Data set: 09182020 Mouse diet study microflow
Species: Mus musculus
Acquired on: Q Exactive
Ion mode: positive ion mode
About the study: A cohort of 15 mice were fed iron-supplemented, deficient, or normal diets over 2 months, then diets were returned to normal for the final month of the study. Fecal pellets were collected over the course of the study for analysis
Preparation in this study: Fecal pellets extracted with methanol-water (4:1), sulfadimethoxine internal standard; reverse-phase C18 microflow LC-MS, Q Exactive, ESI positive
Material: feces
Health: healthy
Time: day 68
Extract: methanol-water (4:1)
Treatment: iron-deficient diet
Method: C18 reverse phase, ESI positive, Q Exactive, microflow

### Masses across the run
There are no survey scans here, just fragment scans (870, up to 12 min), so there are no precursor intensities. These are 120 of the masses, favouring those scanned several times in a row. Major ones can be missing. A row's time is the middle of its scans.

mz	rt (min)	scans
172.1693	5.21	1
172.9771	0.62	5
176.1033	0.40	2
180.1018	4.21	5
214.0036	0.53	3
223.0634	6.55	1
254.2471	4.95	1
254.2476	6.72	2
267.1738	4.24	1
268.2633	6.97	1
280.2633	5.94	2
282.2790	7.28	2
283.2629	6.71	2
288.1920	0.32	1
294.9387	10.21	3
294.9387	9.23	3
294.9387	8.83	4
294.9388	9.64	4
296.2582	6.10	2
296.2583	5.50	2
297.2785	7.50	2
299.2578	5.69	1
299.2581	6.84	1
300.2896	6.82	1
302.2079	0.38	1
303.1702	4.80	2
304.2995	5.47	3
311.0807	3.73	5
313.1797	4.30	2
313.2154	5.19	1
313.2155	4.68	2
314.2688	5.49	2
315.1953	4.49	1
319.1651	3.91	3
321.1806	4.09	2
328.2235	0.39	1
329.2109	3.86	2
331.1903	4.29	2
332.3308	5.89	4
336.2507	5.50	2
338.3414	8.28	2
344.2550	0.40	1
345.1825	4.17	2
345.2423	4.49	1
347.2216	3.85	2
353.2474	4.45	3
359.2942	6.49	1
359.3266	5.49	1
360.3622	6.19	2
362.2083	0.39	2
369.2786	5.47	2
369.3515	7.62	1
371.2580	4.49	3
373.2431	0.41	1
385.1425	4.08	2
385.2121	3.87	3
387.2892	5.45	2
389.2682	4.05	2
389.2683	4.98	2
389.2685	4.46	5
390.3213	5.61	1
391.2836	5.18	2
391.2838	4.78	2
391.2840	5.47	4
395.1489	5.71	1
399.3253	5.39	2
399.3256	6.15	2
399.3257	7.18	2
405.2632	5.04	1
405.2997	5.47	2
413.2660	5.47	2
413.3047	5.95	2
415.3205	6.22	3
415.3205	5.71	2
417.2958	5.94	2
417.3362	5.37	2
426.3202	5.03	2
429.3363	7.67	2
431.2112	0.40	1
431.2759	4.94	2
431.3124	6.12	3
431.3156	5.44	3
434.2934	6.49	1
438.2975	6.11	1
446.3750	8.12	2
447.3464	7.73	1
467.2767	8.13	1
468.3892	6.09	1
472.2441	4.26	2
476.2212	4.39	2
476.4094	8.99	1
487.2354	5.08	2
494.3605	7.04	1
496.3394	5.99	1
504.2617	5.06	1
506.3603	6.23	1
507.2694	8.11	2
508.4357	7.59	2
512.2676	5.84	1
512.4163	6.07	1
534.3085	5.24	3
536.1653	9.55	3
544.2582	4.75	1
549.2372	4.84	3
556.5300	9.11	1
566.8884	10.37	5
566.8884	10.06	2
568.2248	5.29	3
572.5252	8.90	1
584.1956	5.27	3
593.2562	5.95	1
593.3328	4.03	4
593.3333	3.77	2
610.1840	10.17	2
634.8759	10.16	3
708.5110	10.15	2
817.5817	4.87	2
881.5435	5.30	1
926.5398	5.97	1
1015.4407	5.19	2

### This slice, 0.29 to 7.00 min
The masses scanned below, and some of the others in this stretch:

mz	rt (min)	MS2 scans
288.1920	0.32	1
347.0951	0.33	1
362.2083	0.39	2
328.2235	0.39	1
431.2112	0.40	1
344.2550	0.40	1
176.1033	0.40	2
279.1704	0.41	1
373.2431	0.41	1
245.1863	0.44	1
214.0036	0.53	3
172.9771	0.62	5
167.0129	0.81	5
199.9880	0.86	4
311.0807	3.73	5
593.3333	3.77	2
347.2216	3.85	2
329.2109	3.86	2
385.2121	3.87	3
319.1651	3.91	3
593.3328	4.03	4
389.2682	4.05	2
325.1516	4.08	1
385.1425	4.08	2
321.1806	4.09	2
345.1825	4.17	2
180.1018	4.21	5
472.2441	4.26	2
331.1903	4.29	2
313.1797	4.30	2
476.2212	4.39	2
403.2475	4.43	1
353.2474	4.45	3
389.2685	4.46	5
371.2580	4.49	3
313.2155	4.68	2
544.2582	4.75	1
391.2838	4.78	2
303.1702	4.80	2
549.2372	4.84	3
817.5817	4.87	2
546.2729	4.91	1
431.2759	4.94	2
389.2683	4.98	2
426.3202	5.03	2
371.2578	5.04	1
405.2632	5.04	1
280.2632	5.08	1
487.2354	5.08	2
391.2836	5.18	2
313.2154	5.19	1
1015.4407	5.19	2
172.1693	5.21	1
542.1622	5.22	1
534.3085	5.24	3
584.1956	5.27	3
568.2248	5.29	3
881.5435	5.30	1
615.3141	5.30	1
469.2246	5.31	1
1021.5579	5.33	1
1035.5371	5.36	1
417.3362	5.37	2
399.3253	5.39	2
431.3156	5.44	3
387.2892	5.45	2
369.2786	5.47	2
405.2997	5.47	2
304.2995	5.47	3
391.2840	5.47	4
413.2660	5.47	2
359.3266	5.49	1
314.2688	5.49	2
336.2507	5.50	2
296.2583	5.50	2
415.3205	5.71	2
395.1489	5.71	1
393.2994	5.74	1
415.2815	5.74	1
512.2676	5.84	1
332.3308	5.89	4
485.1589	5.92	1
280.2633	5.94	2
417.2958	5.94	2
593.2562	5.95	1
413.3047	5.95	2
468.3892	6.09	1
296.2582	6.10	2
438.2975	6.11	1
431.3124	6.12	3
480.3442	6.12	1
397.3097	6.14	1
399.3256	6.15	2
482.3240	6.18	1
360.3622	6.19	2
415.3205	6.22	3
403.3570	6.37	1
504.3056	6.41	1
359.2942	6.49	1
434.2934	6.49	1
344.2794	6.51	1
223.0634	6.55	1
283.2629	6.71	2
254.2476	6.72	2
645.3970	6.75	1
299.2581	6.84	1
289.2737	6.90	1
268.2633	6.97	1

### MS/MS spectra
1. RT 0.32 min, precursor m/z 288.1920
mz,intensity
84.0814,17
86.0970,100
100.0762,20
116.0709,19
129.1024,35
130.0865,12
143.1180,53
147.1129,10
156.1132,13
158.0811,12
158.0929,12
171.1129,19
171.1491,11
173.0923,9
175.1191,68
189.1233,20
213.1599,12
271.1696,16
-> Tentative composition C13H26N3O4+. Estimated probability 0.54.
Peak formulas, by exact mass:
- 213.1599 C11H21N2O2+ (loss of C2H5NO2)
- 189.1233 C8H17N2O3+ (loss of C5H9NO)
- 173.0923 C7H13N2O3+ (loss of C6H13NO)
- 171.1491 C9H19N2O+ (loss of C4H7NO3)
- 171.1129 C8H15N2O2+ (loss of C5H11NO2)
- 158.0929 C6H12N3O2+ (loss of C7H14O2)
- 158.0811 C7H12NO3+ (loss of C6H14N2O)
- 156.1132 C7H14N3O+ (loss of C6H12O3)
- 147.1129 C6H15N2O2+ (loss of C7H11NO2)
- 143.1180 C7H15N2O+ (loss of C6H11NO3)
- 130.0865 C6H12NO2+ (loss of C7H14N2O2)
- 129.1024 C6H13N2O+ (loss of C7H13NO3)
- 116.0709 C5H10NO2+ (loss of C8H16N2O2)
- 100.0762 C5H10NO+ (loss of C8H16N2O3)
- 86.0970 C5H12N+
- 84.0814 C5H10N+
Structure candidates for C13H25N3O4 [M+H]+, most likely first:
- Gly-Ile-Val, CCC(C)C(NC(=O)CN)C(=O)NC(C(=O)O)C(C)C: 23%
- Gly-Leu-Val, CC(C)CC(NC(=O)CN)C(=O)NC(C(=O)O)C(C)C: 6%
- something else: 71%

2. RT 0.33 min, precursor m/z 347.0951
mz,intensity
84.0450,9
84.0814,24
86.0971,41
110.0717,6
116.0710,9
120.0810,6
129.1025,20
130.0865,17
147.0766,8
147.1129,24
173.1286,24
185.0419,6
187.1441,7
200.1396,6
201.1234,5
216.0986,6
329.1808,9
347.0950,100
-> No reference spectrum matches. Formula: undetermined. Mass differences fit C6H10O5 to 185.0419. Fragments with one fitting formula: 147.0766 C5H11N2O3+, 130.0865 C6H12NO2+, 129.1025 C6H13N2O+, 120.0810 C8H10N+, 116.0710 C5H10NO2+, 110.0717 C5H8N3+, 86.0971 C5H12N+, 84.0814 C5H10N+, 84.0450 C4H6NO+.

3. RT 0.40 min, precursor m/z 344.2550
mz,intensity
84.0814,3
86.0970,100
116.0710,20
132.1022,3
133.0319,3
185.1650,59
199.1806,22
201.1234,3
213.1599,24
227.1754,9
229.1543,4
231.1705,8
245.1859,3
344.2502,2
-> [M+H]+ of C17H33N3O4; a weak lead is Val-Leu-Ile, CCC(C)C(NC(=O)C(CC(C)C)NC(=O)C(N)C(C)C)C(=O)O or something close to it. Estimated probability 0.51. Class: Polypeptides.
Peak formulas, by exact mass:
- 231.1705 C11H23N2O3+ (loss of C6H11NO)
- 227.1754 C12H23N2O2+ (loss of C5H11NO2)
- 213.1599 C11H21N2O2+ (loss of C6H13NO2)
- 199.1806 C11H23N2O+ (loss of C6H11NO3)
- 185.1650 C10H21N2O+ (loss of C7H13NO3)
- 116.0710 C5H10NO2+
- 86.0970 C5H12N+

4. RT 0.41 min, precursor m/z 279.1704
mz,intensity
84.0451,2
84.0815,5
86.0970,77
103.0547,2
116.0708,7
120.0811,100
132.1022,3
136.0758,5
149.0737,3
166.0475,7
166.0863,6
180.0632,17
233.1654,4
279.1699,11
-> [M+H]+ of C15H22N2O3; a weak lead is H-Phe-Leu-OH, CC(C)CC(NC(=O)C(N)Cc1ccccc1)C(=O)O or something close to it. Estimated probability 0.52. Class: Carboxylic acids and derivatives.
Peak formulas, by exact mass:
- 279.1699 precursor
- 166.0863 C9H12NO2+ (loss of C6H11NO)
- 136.0758 C8H10NO+ (loss of C7H13NO2)
- 120.0811 C8H10N+ (loss of C7H13NO3)
- 116.0708 C5H10NO2+ (loss of C10H13NO)
- 86.0970 C5H12N+ (loss of C10H11NO3)
- 84.0815 C5H10N+ (loss of C10H13NO3)

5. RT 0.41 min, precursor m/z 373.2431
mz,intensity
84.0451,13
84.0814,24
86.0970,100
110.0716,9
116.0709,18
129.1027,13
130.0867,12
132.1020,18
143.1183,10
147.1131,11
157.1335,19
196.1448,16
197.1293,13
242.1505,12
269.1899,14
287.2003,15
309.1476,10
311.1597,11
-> Likely formula C17H32N4O5 ([M+H]+, ion C17H33N4O5+). Estimated probability 0.89. Class: Polypeptides.
Peak formulas, by exact mass:
- 242.1505 C11H20N3O3+ (loss of C6H13NO2)
- 197.1293 C10H17N2O2+ (loss of C7H16N2O3)
- 196.1448 C10H18N3O+ (loss of C7H15NO4)
- 157.1335 C8H17N2O+
- 147.1131 C6H15N2O2+
- 143.1183 C7H15N2O+
- 132.1020 C6H14NO2+
- 130.0867 C6H12NO2+
- 129.1027 C6H13N2O+
- 116.0709 C5H10NO2+
- 110.0716 C5H8N3+
- 86.0970 C5H12N+
- 84.0814 C5H10N+
- 84.0451 C4H6NO+

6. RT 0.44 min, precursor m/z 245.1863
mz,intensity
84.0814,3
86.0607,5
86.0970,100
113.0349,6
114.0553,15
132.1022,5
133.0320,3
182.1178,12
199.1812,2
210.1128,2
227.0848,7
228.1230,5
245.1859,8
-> Likely Leucylleucine, CC(C)CC(N)C(=O)NC(CC(C)C)C(=O)O or a close isomer (C12H24N2O3, [M+H]+). Estimated probability 0.71.
Peak formulas, by exact mass:
- 245.1859 precursor
- 182.1178 C10H16NO2+
- 132.1022 C6H14NO2+ (loss of C6H11NO)
- 114.0553 C5H8NO2+ (loss of C7H17NO)
- 113.0349 C4H5N2O2+
- 86.0970 C5H12N+ (loss of C7H13NO3)
- 86.0607 C4H8NO+ (loss of C8H17NO2)
Structure candidates for C12H24N2O3 [M+H]+, most likely first:
- Leucylleucine, CC(C)CC(N)C(=O)NC(CC(C)C)C(=O)O: 10%
- Isoleucylisoleucine, CCC(C)C(N)C(=O)NC(C(=O)O)C(C)CC: 5%
- H-Leu-Ile-OH, CCC(C)C(NC(=O)C(N)CC(C)C)C(=O)O: 4%
- something else: 81%

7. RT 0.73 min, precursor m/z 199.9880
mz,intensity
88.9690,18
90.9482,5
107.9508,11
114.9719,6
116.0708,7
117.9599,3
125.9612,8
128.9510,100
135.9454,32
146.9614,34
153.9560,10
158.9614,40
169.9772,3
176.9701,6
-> Likely inorganic or metal-containing ion. Estimated probability 0.80.

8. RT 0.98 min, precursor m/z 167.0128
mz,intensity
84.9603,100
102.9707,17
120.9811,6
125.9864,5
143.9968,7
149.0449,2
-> Likely inorganic or metal-containing ion. Estimated probability 0.80.

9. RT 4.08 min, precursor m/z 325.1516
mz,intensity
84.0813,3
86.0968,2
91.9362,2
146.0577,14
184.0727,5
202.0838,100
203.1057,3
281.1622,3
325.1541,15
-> Likely formula C17H22N2O3 ([M+Na]+, ion C17H22N2NaO3+). Estimated probability 0.73.
Peak formulas, by exact mass:
- 325.1541 precursor
- 202.0838 C10H13NNaO2+ (loss of C7H9NO)
- 146.0577 C7H9NNaO+ (loss of C10H13NO2)

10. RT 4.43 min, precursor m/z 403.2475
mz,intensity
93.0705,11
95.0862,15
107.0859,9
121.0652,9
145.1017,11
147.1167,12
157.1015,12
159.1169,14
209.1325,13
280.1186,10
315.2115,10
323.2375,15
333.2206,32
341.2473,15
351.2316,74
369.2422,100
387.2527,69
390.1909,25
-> Ion formula C24H35O5+; adduct and structure open.

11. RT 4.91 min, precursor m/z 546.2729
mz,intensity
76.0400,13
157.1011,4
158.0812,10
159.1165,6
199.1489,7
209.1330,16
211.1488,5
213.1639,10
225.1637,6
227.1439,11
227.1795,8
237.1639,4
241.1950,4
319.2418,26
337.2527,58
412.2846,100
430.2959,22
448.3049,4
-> Ion formula C26H44NO9S+; adduct and structure open. Estimated probability 0.98. Class: Steroids and steroid derivatives.
Peak formulas, by exact mass:
- 337.2527 C24H33O+
- 319.2418 C24H31+
- 241.1950 C18H25+
- 227.1795 C17H23+
- 227.1439 C16H19O+
- 225.1637 C17H21+
- 213.1639 C16H21+
- 211.1488 C16H19+
- 209.1330 C16H17+
- 199.1489 C15H19+
- 159.1165 C12H15+
- 158.0812 C7H12NO3+
- 157.1011 C12H13+
- 76.0400 C2H6NO2+

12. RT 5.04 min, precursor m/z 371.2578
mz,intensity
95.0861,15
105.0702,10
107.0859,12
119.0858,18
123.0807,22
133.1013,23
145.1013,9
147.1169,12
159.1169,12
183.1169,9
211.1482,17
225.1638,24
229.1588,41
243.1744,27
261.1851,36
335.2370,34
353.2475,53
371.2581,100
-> Ion formula C24H35O3+; adduct and structure open. Estimated probability 1.00. Class: Steroids and steroid derivatives.
Peak formulas, by exact mass:
- 371.2581 precursor
- 353.2475 C24H33O2+ (loss of H2O)
- 335.2370 C24H31O+ (loss of 2 H2O)
- 261.1851 C17H25O2+ (loss of C7H10O)
- 243.1744 C17H23O+ (loss of C7H12O2)
- 229.1588 C16H21O+ (loss of C8H14O2)
- 225.1638 C17H21+ (loss of C7H14O3)
- 211.1482 C16H19+ (loss of C8H16O3)
- 183.1169 C14H15+ (loss of C10H20O3)
- 159.1169 C12H15+
- 147.1169 C11H15+
- 145.1013 C11H13+
- 133.1013 C10H13+
- 123.0807 C8H11O+
- 119.0858 C9H11+
- 107.0859 C8H11+
- 105.0702 C8H9+
- 95.0861 C7H11+

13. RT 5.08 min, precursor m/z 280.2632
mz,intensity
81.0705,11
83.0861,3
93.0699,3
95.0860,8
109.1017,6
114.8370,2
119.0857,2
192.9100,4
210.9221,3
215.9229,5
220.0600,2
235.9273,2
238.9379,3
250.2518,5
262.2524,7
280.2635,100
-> Ion formula C18H34NO+; adduct and structure open. Estimated probability 1.00.
Peak formulas, by exact mass:
- 280.2635 precursor
- 262.2524 C18H32N+ (loss of H2O)
- 119.0857 C9H11+
- 109.1017 C8H13+ (loss of C10H21NO)
- 95.0860 C7H11+ (loss of C11H23NO)
- 93.0699 C7H9+ (loss of C11H25NO)
- 83.0861 C6H11+ (loss of C12H23NO)
- 81.0705 C6H9+ (loss of C12H25NO)

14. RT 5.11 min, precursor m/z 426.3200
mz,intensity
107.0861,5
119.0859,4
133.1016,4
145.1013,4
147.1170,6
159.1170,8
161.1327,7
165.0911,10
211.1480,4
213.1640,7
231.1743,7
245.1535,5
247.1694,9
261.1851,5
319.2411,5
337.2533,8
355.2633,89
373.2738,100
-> Putatively cholic acid (C24H40O5, [M+NH4]+): CC(CCC(=O)O)C1CCC2C3C(O)CC4CC(O)CCC4(C)C3CC(O)C12C. (Lipids and lipid-like molecules > Steroids and steroid derivatives).
Peak formulas, by exact mass:
- 373.2738 C24H37O3+ (loss of 2 H2O + NH3)
- 355.2633 C24H35O2+
- 337.2533 C24H33O+
- 213.1640 C16H21+
- 211.1480 C16H19+
- 161.1327 C12H17+
- 159.1170 C12H15+
- 147.1170 C11H15+
- 145.1013 C11H13+
- 133.1016 C10H13+
- 119.0859 C9H11+
- 107.0861 C8H11+

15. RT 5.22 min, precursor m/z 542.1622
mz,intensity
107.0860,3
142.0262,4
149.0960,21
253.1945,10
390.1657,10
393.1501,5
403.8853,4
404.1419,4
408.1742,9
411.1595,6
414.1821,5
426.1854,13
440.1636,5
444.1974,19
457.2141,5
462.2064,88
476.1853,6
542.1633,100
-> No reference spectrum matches. Formula: undetermined. Mass differences fit SO3 to 462.2064. Fragments with one fitting formula: 149.0960 C10H13O+.

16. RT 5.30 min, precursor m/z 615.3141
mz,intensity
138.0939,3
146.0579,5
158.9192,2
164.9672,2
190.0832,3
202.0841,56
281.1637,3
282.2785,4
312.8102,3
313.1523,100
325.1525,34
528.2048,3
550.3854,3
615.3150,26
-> [M+Na]+ of C33H44N4O6, probably Urobilinogen, CCC1=C(C)C(Cc2[nH]c(Cc3[nH]c(CC4NC(=O)C(C)=C4CC)c(C)c3CCC(=O)O)c(CCC(=O)O)c2C)NC1=O. Estimated probability 0.73.
Peak formulas, by exact mass:
- 615.3150 precursor
- 325.1525 C17H22N2NaO3+
- 313.1523 C16H22N2NaO3+
- 202.0841 C10H13NNaO2+
- 146.0579 C7H9NNaO+
Structure candidates for C33H44N4O6 [M+Na]+, most likely first:
- Urobilinogen, CCC1=C(C)C(Cc2[nH]c(Cc3[nH]c(CC4NC(=O)C(C)=C4CC)c(C)c3CCC(=O)O)c(CCC(=O)O)c2C)NC1=O: 73%
- CCC1=C(C)C(Cc2[nH]c(Cc3[nH]c(CC4NC(=O)C(CC)=C4C)c(C)c3CCC(=O)O)c(CCC(=O)O)c2C)NC1=O: 8%
- something else: 19%

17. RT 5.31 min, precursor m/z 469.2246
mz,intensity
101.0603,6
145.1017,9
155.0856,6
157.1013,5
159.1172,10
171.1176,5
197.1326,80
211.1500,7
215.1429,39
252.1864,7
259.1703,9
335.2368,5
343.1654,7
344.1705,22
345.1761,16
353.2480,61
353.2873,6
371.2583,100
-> Tentative composition C24H37O7S+. Estimated probability 0.89. Class: Steroids and steroid derivatives.
Peak formulas, by exact mass:
- 371.2583 C24H35O3+ (loss of H2O4S)
- 259.1703 C17H23O2+
- 215.1429 C15H19O+
- 197.1326 C15H17+
- 171.1176 C13H15+
- 159.1172 C12H15+
- 157.1013 C12H13+
- 155.0856 C12H11+
- 145.1017 C11H13+
- 101.0603 C5H9O2+

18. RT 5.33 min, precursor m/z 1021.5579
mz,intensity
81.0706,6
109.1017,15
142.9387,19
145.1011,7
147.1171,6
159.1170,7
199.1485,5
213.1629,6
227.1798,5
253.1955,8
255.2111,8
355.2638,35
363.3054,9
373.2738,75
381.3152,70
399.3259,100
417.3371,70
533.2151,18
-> Tentative composition C50H85O21+. Estimated probability 0.79.
Peak formulas, by exact mass:
- 417.3371 C27H45O3+
- 399.3259 C27H43O2+
- 381.3152 C27H41O+
- 373.2738 C24H37O3+
- 363.3054 C27H39+
- 355.2638 C24H35O2+
- 255.2111 C19H27+
- 253.1955 C19H25+
- 227.1798 C17H23+
- 199.1485 C15H19+
- 159.1170 C12H15+
- 147.1171 C11H15+
- 145.1011 C11H13+
- 109.1017 C8H13+
- 81.0706 C6H9+

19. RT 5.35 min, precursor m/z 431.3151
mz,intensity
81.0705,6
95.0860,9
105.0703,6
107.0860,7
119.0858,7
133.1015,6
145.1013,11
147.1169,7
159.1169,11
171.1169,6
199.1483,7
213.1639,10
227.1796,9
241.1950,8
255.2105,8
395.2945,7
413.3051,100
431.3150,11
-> Ion formula C27H43O4+; adduct and structure open. Estimated probability 1.00. Class: Steroids and steroid derivatives.
Peak formulas, by exact mass:
- 431.3150 precursor
- 413.3051 C27H41O3+ (loss of H2O)
- 395.2945 C27H39O2+ (loss of 2 H2O)
- 255.2105 C19H27+ (loss of C8H16O4)
- 241.1950 C18H25+ (loss of C9H18O4)
- 227.1796 C17H23+
- 213.1639 C16H21+
- 199.1483 C15H19+
- 171.1169 C13H15+
- 159.1169 C12H15+
- 147.1169 C11H15+
- 145.1013 C11H13+
- 133.1015 C10H13+
- 119.0858 C9H11+
- 107.0860 C8H11+
- 105.0703 C8H9+
- 95.0860 C7H11+
- 81.0705 C6H9+

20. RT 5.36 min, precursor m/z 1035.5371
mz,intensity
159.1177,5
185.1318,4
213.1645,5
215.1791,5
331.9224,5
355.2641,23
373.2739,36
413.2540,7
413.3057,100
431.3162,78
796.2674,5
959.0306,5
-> Likely formula C50H82O22 ([M+H]+, ion C50H83O22+). Estimated probability 0.70. Class: Steroids and steroid derivatives.
Peak formulas, by exact mass:
- 431.3162 C27H43O4+
- 413.3057 C27H41O3+
- 413.2540 C22H37O7+
- 373.2739 C24H37O3+
- 355.2641 C24H35O2+
- 215.1791 C16H23+
- 213.1645 C16H21+
- 159.1177 C12H15+

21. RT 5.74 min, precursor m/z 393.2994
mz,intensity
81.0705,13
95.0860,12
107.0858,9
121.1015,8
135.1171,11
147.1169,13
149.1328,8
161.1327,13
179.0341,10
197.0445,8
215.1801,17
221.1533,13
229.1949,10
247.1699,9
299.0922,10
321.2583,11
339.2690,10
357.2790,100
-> [M+H]+ of C24H40O4; a weak lead is Deoxycholic acid, CC(CCC(=O)O)C1CCC2C3CCC4CC(O)CCC4(C)C3CC(O)C12C or something close to it. Estimated probability 0.69. Class: Steroids and steroid derivatives.
Peak formulas, by exact mass:
- 357.2790 C24H37O2+ (loss of 2 H2O)
- 339.2690 C24H35O+ (loss of 3 H2O)
- 321.2583 C24H33+
- 247.1699 C16H23O2+ (loss of C8H18O2)
- 229.1949 C17H25+ (loss of C7H16O4)
- 221.1533 C14H21O2+ (loss of C10H20O2)
- 215.1801 C16H23+ (loss of C8H18O4)
- 161.1327 C12H17+
- 149.1328 C11H17+
- 147.1169 C11H15+
- 135.1171 C10H15+
- 121.1015 C9H13+
- 107.0858 C8H11+
- 95.0860 C7H11+
- 81.0705 C6H9+
Structure candidates for C24H40O4 [M+H]+, most likely first:
- Deoxycholic acid, CC(CCC(=O)O)C1CCC2C3CCC4CC(O)CCC4(C)C3CC(O)C12C: 38%
- Hyodeoxycholic acid, CC(CCC(=O)O)C1CCC2C3CC(O)C4CC(O)CCC4(C)C3CCC12C: 11%
- ChenoDeoxyCholic acid, CC(CCC(=O)O)C1CCC2C3C(O)CC4CC(O)CCC4(C)C3CCC12C: 11%
- CC(CCC(=O)O)C1CCC2C3CCC4CC(O)CCC4(C)C3C(O)CC12C: 4%
- something else: 36%

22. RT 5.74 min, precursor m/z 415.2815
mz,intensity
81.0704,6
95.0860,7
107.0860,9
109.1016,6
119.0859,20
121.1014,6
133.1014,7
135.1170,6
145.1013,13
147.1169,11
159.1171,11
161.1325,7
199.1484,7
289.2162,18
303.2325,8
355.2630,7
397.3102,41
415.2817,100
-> Elutes with scan 21, and the two masses fit one molecule, C24H40O4, as [M+H]+ there and [M+Na]+ here. So this ion is probably C24H40NaO4+.
Peak formulas, by exact mass:
- 415.2817 precursor
- 355.2630 C24H35O2+
- 303.2325 C20H31O2+ (loss of C4H9NaO2)
- 289.2162 C19H29O2+ (loss of C5H11NaO2)
- 199.1484 C15H19+
- 161.1325 C12H17+
- 159.1171 C12H15+
- 147.1169 C11H15+
- 145.1013 C11H13+
- 135.1170 C10H15+
- 133.1014 C10H13+
- 121.1014 C9H13+
- 119.0859 C9H11+
- 109.1016 C8H13+
- 107.0860 C8H11+
- 95.0860 C7H11+
- 81.0704 C6H9+

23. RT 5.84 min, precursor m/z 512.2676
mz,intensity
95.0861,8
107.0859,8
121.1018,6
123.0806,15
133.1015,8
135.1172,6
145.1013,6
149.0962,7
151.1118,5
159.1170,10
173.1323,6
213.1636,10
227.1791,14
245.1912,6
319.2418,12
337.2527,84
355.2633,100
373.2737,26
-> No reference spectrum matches. Candidate ion formulas, none certain: C26H42NO7S+, score 0.80; C26H44NO5P2+, score 0.17. Assuming C26H42NO7S+: fragment formulas: 373.2737 C24H37O3+, 355.2633 C24H35O2+, 337.2527 C24H33O+, 319.2418 C24H31+, 245.1912 C17H25O+, 227.1791 C17H23+, 213.1636 C16H21+, 173.1323 C13H17+, 159.1170 C12H15+, 151.1118 C10H15O+, 149.0962 C10H13O+, 145.1013 C11H13+, 135.1172 C10H15+, 133.1015 C10H13+, 123.0806 C8H11O+, 121.1018 C9H13+, 107.0859 C8H11+, 95.0861 C7H11+.

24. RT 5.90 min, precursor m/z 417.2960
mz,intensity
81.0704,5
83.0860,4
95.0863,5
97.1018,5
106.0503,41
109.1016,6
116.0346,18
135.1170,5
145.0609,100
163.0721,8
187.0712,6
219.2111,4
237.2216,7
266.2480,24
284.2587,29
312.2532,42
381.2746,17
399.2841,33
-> Likely formula C21H40N2O6 ([M+H]+, ion C21H41N2O6+). Estimated probability 0.97. Class: Carboxylic acids and derivatives.
Peak formulas, by exact mass:
- 381.2746 C21H37N2O4+ (loss of 2 H2O)
- 312.2532 C18H34NO3+ (loss of C3H7NO3)
- 284.2587 C17H34NO2+ (loss of C4H7NO4)
- 266.2480 C17H32NO+ (loss of C4H9NO5)
- 237.2216 C16H29O+ (loss of C5H12N2O5)
- 187.0712 C7H11N2O4+
- 163.0721 C5H11N2O4+
- 145.0609 C5H9N2O3+
- 135.1170 C10H15+
- 116.0346 C4H6NO3+
- 109.1016 C8H13+
- 106.0503 C3H8NO3+
- 97.1018 C7H13+
- 95.0863 C7H11+
- 81.0704 C6H9+
Structure candidates for C21H40N2O6 [M+H]+, most likely first:
- CCCCCCCCCCCCCC(O)CC(=O)NCC(=O)NC(CO)C(=O)O (in silico): 15%
- CC(C)CCCCCCCCCCC(O)CC(=O)NCC(=O)NC(CO)C(=O)O (in silico): 6%
- something else: 79%

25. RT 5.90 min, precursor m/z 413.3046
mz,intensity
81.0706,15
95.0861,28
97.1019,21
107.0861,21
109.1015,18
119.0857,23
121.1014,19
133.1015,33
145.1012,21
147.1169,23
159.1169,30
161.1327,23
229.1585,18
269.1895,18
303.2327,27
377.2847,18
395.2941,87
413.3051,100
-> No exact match. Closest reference: 9-acetyl-17-hydroxy-10,14-dimethyl-20-oxahexacyclo[11.9.0.0<2,10>.0<4,9>.0<14, 19>.0<19,21>]docosane, CC(=O)C12CCCCC1CC1C3CC4OC45CC(O)CCC5(C)C3CCC12C ([M+H-H2O]+ 369.2788), shifted by +44.0262 (+C2H4O). Ion formula C27H41O3+. The link is tentative.
Peak formulas, by exact mass:
- 413.3051 precursor
- 395.2941 C27H39O2+ (loss of H2O)
- 377.2847 C27H37O+ (loss of 2 H2O)
- 269.1895 C19H25O+ (loss of C8H16O2)
- 229.1585 C16H21O+ (loss of C11H20O2)
- 161.1327 C12H17+
- 159.1169 C12H15+
- 147.1169 C11H15+
- 145.1012 C11H13+
- 133.1015 C10H13+
- 121.1014 C9H13+
- 119.0857 C9H11+
- 109.1015 C8H13+
- 107.0861 C8H11+
- 95.0861 C7H11+
- 81.0706 C6H9+

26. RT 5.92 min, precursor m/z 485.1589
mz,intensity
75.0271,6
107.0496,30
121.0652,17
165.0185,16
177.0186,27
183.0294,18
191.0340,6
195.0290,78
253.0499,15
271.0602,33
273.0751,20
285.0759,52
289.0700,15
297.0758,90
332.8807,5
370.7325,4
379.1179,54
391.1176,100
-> Likely formula C29H24O7 ([M+H]+, ion C29H25O7+). Estimated probability 1.00.
Peak formulas, by exact mass:
- 391.1176 C23H19O6+ (loss of C6H6O)
- 379.1179 C22H19O6+ (loss of C7H6O)
- 297.0758 C17H13O5+ (loss of C12H12O2)
- 289.0700 C15H13O6+ (loss of C14H12O)
- 285.0759 C16H13O5+
- 271.0602 C15H11O5+
- 253.0499 C15H9O4+
- 195.0290 C9H7O5+
- 191.0340 C10H7O4+
- 183.0294 C8H7O5+
- 177.0186 C9H5O4+
- 165.0185 C8H5O4+
- 121.0652 C8H9O+
- 107.0496 C7H7O+

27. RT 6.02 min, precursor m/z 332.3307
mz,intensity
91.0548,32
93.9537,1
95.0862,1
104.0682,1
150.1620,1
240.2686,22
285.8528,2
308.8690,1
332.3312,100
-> Ion formula C23H42N+; adduct and structure open. Estimated probability 1.00. Class: Benzene and substituted derivatives.
Peak formulas, by exact mass:
- 332.3312 precursor
- 240.2686 C16H34N+ (loss of C7H8)
- 91.0548 C7H7+

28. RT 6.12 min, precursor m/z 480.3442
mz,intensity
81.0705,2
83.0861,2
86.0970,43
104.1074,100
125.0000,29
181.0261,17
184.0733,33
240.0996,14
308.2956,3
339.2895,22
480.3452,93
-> Likely formula C24H50NO6P ([M+H]+, ion C24H51NO6P+). Estimated probability 0.96. Class: Glycerophospholipids.
Peak formulas, by exact mass:
- 480.3452 precursor
- 339.2895 C21H39O3+
- 240.0996 C8H19NO5P+
- 184.0733 C5H15NO4P+
- 181.0261 C5H10O5P+
- 125.0000 C2H6O4P+
- 104.1074 C5H14NO+
- 86.0970 C5H12N+

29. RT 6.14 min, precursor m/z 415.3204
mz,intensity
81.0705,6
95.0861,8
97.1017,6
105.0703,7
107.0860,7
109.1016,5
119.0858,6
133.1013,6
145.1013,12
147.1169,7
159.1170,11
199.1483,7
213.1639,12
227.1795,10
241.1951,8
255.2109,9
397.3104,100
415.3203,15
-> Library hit: trihydroxycholestanoic acid; C27H46O5; [M+H-2H2O]+; C1CC2(C)C(CC1O)CC(O)C1C2CC(O)C2(C)C(C(C)CCCC(C)C(=O)O)CCC12.
Peak formulas, by exact mass:
- 415.3203 precursor
- 397.3104 C27H41O2+ (loss of H2O)
- 255.2109 C19H27+ (loss of C8H16O3)
- 241.1951 C18H25+ (loss of C9H18O3)
- 227.1795 C17H23+ (loss of C10H20O3)
- 213.1639 C16H21+
- 199.1483 C15H19+
- 159.1170 C12H15+
- 147.1169 C11H15+
- 145.1013 C11H13+
- 133.1013 C10H13+
- 119.0858 C9H11+
- 109.1016 C8H13+
- 107.0860 C8H11+
- 105.0703 C8H9+
- 95.0861 C7H11+

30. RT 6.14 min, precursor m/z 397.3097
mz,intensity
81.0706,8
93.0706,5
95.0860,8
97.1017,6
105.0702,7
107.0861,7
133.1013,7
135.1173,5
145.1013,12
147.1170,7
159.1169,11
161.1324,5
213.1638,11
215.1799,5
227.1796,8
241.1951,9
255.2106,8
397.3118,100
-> Ion formula C27H41O2+; adduct and structure open. Estimated probability 0.99. Class: Steroids and steroid derivatives.
Peak formulas, by exact mass:
- 397.3118 precursor
- 255.2106 C19H27+ (loss of C8H14O2)
- 241.1951 C18H25+ (loss of C9H16O2)
- 227.1796 C17H23+ (loss of C10H18O2)
- 215.1799 C16H23+ (loss of C11H18O2)
- 213.1638 C16H21+ (loss of C11H20O2)
- 161.1324 C12H17+
- 159.1169 C12H15+
- 147.1170 C11H15+
- 145.1013 C11H13+
- 135.1173 C10H15+
- 133.1013 C10H13+
- 107.0861 C8H11+
- 105.0702 C8H9+
- 97.1017 C7H13+
- 95.0860 C7H11+
- 93.0706 C7H9+
- 81.0706 C6H9+

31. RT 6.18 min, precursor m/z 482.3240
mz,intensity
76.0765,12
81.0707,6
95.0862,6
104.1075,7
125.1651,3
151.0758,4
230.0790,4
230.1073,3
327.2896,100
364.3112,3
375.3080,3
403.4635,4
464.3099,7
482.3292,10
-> Likely formula C23H48NO7P ([M+H]+, ion C23H49NO7P+). Estimated probability 0.97. Class: Glycerophospholipids.
Peak formulas, by exact mass:
- 482.3292 precursor
- 327.2896 C20H39O3+ (loss of C3H10NO4P)
- 230.0790 C6H17NO6P+
- 104.1075 C5H14NO+
- 95.0862 C7H11+
- 81.0707 C6H9+
- 76.0765 C3H10NO+
Structure candidates for C23H48NO7P [M+H]+, most likely first:
- CCCCCCCCCCCCCCCCC(=O)OCC(O)COP(=O)(O)OCCNC (in silico): 17%
- something else: 83%

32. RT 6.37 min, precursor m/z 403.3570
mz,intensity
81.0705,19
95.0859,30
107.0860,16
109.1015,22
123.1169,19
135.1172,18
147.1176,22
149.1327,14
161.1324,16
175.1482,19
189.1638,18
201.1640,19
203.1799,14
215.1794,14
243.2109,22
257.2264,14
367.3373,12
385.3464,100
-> Ion formula C27H47O2+; adduct and structure open. Estimated probability 1.00.
Peak formulas, by exact mass:
- 385.3464 C27H45O+ (loss of H2O)
- 367.3373 C27H43+ (loss of 2 H2O)
- 257.2264 C19H29+ (loss of C8H18O2)
- 243.2109 C18H27+ (loss of C9H20O2)
- 215.1794 C16H23+ (loss of C11H24O2)
- 203.1799 C15H23+
- 201.1640 C15H21+
- 189.1638 C14H21+
- 175.1482 C13H19+
- 161.1324 C12H17+
- 149.1327 C11H17+
- 147.1176 C11H15+
- 135.1172 C10H15+
- 123.1169 C9H15+
- 109.1015 C8H13+
- 107.0860 C8H11+
- 95.0859 C7H11+
- 81.0705 C6H9+

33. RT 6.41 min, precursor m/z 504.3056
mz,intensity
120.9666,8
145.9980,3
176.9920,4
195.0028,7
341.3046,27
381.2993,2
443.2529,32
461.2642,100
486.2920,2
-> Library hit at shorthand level: LPE 18:0 | C23H48NO7P | [M+Na]+. (lysophosphatidylethanolamine).
Peak formulas, by exact mass:
- 461.2642 C21H43NaO7P+ (loss of C2H5N)
- 443.2529 C21H41NaO6P+ (loss of C2H7NO)
- 381.2993 C21H42NaO4+ (loss of C2H6NO3P)
- 341.3046 C21H41O3+ (loss of C2H7NNaO4P)
- 195.0028 C3H9NaO6P+
- 176.9920 C3H7NaO5P+
- 145.9980 C2H6NNaO3P+

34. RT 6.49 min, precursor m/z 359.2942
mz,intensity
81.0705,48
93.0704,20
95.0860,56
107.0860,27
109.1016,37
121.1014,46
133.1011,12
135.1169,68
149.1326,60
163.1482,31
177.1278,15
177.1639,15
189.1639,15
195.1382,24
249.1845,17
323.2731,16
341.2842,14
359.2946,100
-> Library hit: Lithocholic acid; C24H40O3; [M+H-H2O]+; CC(CCC(=O)O)C1CCC2C3CCC4CC(O)CCC4(C)C3CCC12C. Isomers are not excluded. (Lipids and lipid-like molecules > Steroids and steroid derivatives).
Peak formulas, by exact mass:
- 359.2946 precursor
- 341.2842 C24H37O+ (loss of H2O)
- 323.2731 C24H35+ (loss of 2 H2O)
- 249.1845 C16H25O2+ (loss of C8H14)
- 195.1382 C12H19O2+ (loss of C12H20)
- 189.1639 C14H21+ (loss of C10H18O2)
- 177.1639 C13H21+ (loss of C11H18O2)
- 177.1278 C12H17O+ (loss of C12H22O)
- 163.1482 C12H19+ (loss of C12H20O2)
- 149.1326 C11H17+
- 135.1169 C10H15+
- 133.1011 C10H13+
- 121.1014 C9H13+
- 109.1016 C8H13+
- 107.0860 C8H11+
- 95.0860 C7H11+
- 93.0704 C7H9+
- 81.0705 C6H9+

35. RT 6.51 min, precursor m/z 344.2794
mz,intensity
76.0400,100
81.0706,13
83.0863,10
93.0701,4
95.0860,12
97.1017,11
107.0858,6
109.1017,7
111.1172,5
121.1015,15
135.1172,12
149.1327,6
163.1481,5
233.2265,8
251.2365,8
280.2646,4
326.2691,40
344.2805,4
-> Ion formula C19H38NO4+; adduct and structure open. Estimated probability 1.00. Class: Carboxylic acids and derivatives.
Peak formulas, by exact mass:
- 344.2805 precursor
- 326.2691 C19H36NO3+ (loss of H2O)
- 280.2646 C18H34NO+ (loss of CH2O2 + H2O)
- 251.2365 C17H31O+ (loss of C2H7NO3)
- 233.2265 C17H29+
- 163.1481 C12H19+
- 149.1327 C11H17+
- 135.1172 C10H15+
- 121.1015 C9H13+
- 111.1172 C8H15+
- 109.1017 C8H13+
- 107.0858 C8H11+
- 97.1017 C7H13+
- 95.0860 C7H11+
- 93.0701 C7H9+
- 83.0863 C6H11+
- 81.0706 C6H9+
- 76.0400 C2H6NO2+

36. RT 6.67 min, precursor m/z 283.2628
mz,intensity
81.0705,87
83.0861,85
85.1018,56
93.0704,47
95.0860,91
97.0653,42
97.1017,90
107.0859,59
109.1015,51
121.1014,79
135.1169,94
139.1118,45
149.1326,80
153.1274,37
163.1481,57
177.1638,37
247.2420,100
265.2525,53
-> Ion formula C18H35O2+; adduct and structure open. Estimated probability 1.00.
Peak formulas, by exact mass:
- 265.2525 C18H33O+ (loss of H2O)
- 247.2420 C18H31+ (loss of 2 H2O)
- 153.1274 C10H17O+ (loss of C8H18O)
- 149.1326 C11H17+
- 139.1118 C9H15O+ (loss of C9H20O)
- 135.1169 C10H15+
- 121.1014 C9H13+
- 109.1015 C8H13+ (loss of C10H22O2)
- 107.0859 C8H11+
- 97.1017 C7H13+ (loss of C11H22O2)
- 97.0653 C6H9O+ (loss of C12H26O)
- 95.0860 C7H11+ (loss of C11H24O2)
- 93.0704 C7H9+
- 85.1018 C6H13+ (loss of C12H22O2)
- 83.0861 C6H11+
- 81.0705 C6H9+

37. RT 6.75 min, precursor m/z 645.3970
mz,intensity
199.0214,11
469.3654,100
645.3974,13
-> Ion formula C35H58NaO9+; adduct and structure open. Estimated probability 0.97.
Peak formulas, by exact mass:
- 645.3974 precursor
- 469.3654 C29H50NaO3+ (loss of C6H8O6)
- 199.0214 C6H8NaO6+

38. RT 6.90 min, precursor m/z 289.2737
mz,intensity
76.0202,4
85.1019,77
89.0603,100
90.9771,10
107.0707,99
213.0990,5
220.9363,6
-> Likely formula C17H36O3 ([M+H]+, ion C17H37O3+). Estimated probability 0.98. Class: Organooxygen compounds.
Peak formulas, by exact mass:
- 107.0707 C4H11O3+ (loss of C13H26)
- 85.1019 C6H13+
Structure candidates for C17H36O3 [M+H]+, most likely first:
- 2-(2-tridecoxyethoxy)ethanol, CCCCCCCCCCCCCOCCOCCO: 39%
- 2-[2-(11-methyldodecoxy)ethoxy]ethanol, CC(C)CCCCCCCCCCOCCOCCO: 4%
- CCC(C)CCCCCCCCCOCCOCCO (in silico): 3%
- something else: 54%

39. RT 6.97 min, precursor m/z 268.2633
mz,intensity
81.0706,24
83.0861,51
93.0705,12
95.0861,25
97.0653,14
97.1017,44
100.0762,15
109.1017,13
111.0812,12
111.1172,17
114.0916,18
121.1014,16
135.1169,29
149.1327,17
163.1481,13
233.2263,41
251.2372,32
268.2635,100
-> Ion formula C17H34NO+; adduct and structure open. Estimated probability 1.00. Class: Fatty Acyls.
Peak formulas, by exact mass:
- 268.2635 precursor
- 251.2372 C17H31O+ (loss of NH3)
- 233.2263 C17H29+ (loss of H2O + NH3)
- 135.1169 C10H15+
- 121.1014 C9H13+
- 114.0916 C6H12NO+ (loss of C11H22)
- 111.1172 C8H15+ (loss of C9H19NO)
- 111.0812 C7H11O+ (loss of C10H23N)
- 109.1017 C8H13+ (loss of C9H21NO)
- 100.0762 C5H10NO+ (loss of C12H24)
- 97.1017 C7H13+ (loss of C10H21NO)
- 97.0653 C6H9O+ (loss of C11H25N)
- 95.0861 C7H11+ (loss of C10H23NO)
- 93.0705 C7H9+
- 83.0861 C6H11+ (loss of C11H23NO)
- 81.0706 C6H9+ (loss of C11H25NO)

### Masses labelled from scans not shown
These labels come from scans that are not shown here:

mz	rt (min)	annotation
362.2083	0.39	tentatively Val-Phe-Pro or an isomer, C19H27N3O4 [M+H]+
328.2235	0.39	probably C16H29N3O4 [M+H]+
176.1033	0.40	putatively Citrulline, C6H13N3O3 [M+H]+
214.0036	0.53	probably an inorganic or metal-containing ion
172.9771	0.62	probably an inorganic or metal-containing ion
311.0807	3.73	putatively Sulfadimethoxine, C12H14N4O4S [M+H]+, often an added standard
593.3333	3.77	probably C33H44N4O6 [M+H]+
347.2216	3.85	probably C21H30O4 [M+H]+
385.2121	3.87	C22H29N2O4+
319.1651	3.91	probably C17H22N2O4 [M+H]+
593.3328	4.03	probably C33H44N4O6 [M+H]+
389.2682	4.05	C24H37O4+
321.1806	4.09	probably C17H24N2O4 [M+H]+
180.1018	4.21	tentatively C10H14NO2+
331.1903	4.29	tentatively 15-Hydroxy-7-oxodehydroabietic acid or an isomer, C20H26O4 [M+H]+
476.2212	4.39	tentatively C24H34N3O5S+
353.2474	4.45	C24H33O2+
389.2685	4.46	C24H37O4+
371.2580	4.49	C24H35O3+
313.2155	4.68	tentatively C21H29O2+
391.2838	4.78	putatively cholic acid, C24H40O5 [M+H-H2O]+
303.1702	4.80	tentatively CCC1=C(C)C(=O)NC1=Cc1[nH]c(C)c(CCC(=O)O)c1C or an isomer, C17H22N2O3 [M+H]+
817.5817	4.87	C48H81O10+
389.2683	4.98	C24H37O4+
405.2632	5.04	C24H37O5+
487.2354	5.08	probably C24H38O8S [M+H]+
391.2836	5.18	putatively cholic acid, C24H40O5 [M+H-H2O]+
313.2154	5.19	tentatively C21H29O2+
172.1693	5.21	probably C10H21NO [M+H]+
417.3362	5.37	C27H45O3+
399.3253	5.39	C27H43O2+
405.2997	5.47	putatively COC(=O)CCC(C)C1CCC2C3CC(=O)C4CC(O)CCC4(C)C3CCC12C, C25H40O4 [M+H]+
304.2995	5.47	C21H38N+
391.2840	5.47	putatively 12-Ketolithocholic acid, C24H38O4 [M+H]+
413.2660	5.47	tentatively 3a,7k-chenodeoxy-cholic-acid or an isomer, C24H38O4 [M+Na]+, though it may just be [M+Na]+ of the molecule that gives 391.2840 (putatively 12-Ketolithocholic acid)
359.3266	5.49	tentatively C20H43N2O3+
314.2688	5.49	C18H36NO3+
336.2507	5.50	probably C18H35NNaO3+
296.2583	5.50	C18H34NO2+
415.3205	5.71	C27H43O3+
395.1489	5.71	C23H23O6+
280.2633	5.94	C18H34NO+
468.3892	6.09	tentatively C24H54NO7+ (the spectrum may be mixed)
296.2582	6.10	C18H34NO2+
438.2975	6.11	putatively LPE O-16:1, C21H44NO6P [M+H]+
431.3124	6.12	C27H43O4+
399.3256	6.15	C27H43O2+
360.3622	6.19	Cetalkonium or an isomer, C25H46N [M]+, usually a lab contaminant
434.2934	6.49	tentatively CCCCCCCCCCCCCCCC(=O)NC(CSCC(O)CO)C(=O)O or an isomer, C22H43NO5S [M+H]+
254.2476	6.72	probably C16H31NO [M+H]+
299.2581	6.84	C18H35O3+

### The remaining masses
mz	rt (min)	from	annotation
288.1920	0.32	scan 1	tentatively C13H26N3O4+
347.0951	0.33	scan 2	unlabelled
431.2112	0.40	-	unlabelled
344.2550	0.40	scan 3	tentatively Val-Leu-Ile or an isomer, C17H33N3O4 [M+H]+
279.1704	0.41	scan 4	tentatively H-Phe-Leu-OH or an isomer, C15H22N2O3 [M+H]+
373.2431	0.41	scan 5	probably C17H32N4O5 [M+H]+
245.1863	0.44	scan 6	likely Leucylleucine or an isomer, C12H24N2O3 [M+H]+
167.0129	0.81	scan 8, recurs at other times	probably an inorganic or metal-containing ion (perhaps background, or a peak's tail)
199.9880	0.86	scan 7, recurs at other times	probably an inorganic or metal-containing ion (perhaps background, or a peak's tail)
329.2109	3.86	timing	probably [M+H-H2O]+ of the molecule that gives 347.2216 (C21H30O4)
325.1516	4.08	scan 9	probably C17H22N2O3 [M+Na]+
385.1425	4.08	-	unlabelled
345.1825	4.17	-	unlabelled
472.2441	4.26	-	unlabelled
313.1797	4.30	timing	probably [M+H-H2O]+ of the molecule that gives 331.1903 (tentatively 15-Hydroxy-7-oxodehydroabietic acid or an isomer)
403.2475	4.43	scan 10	probably C24H35O5+
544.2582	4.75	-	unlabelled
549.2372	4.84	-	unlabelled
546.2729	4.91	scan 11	C26H44NO9S+
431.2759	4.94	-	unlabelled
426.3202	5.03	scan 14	putatively cholic acid, C24H40O5 [M+NH4]+
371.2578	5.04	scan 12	C24H35O3+
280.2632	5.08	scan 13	C18H34NO+
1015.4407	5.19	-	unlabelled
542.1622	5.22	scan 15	unlabelled
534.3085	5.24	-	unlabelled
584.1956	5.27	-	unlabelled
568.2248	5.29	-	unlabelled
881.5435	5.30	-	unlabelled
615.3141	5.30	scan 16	likely Urobilinogen, C33H44N4O6 [M+Na]+
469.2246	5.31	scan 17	tentatively C24H37O7S+
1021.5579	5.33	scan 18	tentatively C50H85O21+
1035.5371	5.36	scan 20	probably C50H82O22 [M+H]+
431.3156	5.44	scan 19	C27H43O4+
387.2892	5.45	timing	probably [M+H-H2O]+ of the molecule that gives 405.2997 (C25H40O4)
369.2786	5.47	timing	probably [M+H-2H2O]+ of the molecule that gives 405.2997 (C25H40O4)
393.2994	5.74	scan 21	tentatively Deoxycholic acid or an isomer, C24H40O4 [M+H]+
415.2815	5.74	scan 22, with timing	probably [M+Na]+ of the molecule that gives 393.2994 (tentatively Deoxycholic acid or an isomer)
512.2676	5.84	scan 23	unlabelled
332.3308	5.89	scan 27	C23H42N+
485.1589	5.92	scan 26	probably C29H24O7 [M+H]+
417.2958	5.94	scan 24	probably C21H40N2O6 [M+H]+
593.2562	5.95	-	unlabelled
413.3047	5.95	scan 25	C27H41O3+
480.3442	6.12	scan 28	probably C24H50NO6P [M+H]+
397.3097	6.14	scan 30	C27H41O2+
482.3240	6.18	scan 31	probably C23H48NO7P [M+H]+
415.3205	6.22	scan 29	putatively trihydroxycholestanoic acid, C27H46O5 [M+H-2H2O]+
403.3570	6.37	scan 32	C27H47O2+
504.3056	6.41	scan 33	putatively LPE 18:0, C23H48NO7P [M+Na]+
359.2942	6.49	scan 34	putatively Lithocholic acid, C24H40O3 [M+H-H2O]+
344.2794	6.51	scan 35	C19H38NO4+
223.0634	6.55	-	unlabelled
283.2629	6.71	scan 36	C18H35O2+
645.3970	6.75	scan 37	C35H58NaO9+
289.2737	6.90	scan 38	probably C17H36O3 [M+H]+
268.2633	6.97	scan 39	C17H34NO+

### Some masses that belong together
- At 3.85 min, 2 masses probably come from one molecule, C21H30O4: 347.2216 [M+H]+ and 329.2109 [M+H-H2O]+.
- At 4.29 min, 2 masses probably come from one molecule, tentatively 15-Hydroxy-7-oxodehydroabietic acid or an isomer (C20H26O4): 331.1903 [M+H]+ and 313.1797 [M+H-H2O]+.
- At 5.47 min, 3 masses probably come from one molecule, putatively COC(=O)CCC(C)C1CCC2C3CC(=O)C4CC(O)CCC4(C)C3CCC12C (C25H40O4): 405.2997 [M+H]+, 387.2892 [M+H-H2O]+ and 369.2786 [M+H-2H2O]+.
- At 5.74 min, 2 masses probably come from one molecule, tentatively Deoxycholic acid or an isomer (C24H40O4): 393.2994 [M+H]+ and 415.2815 [M+Na]+.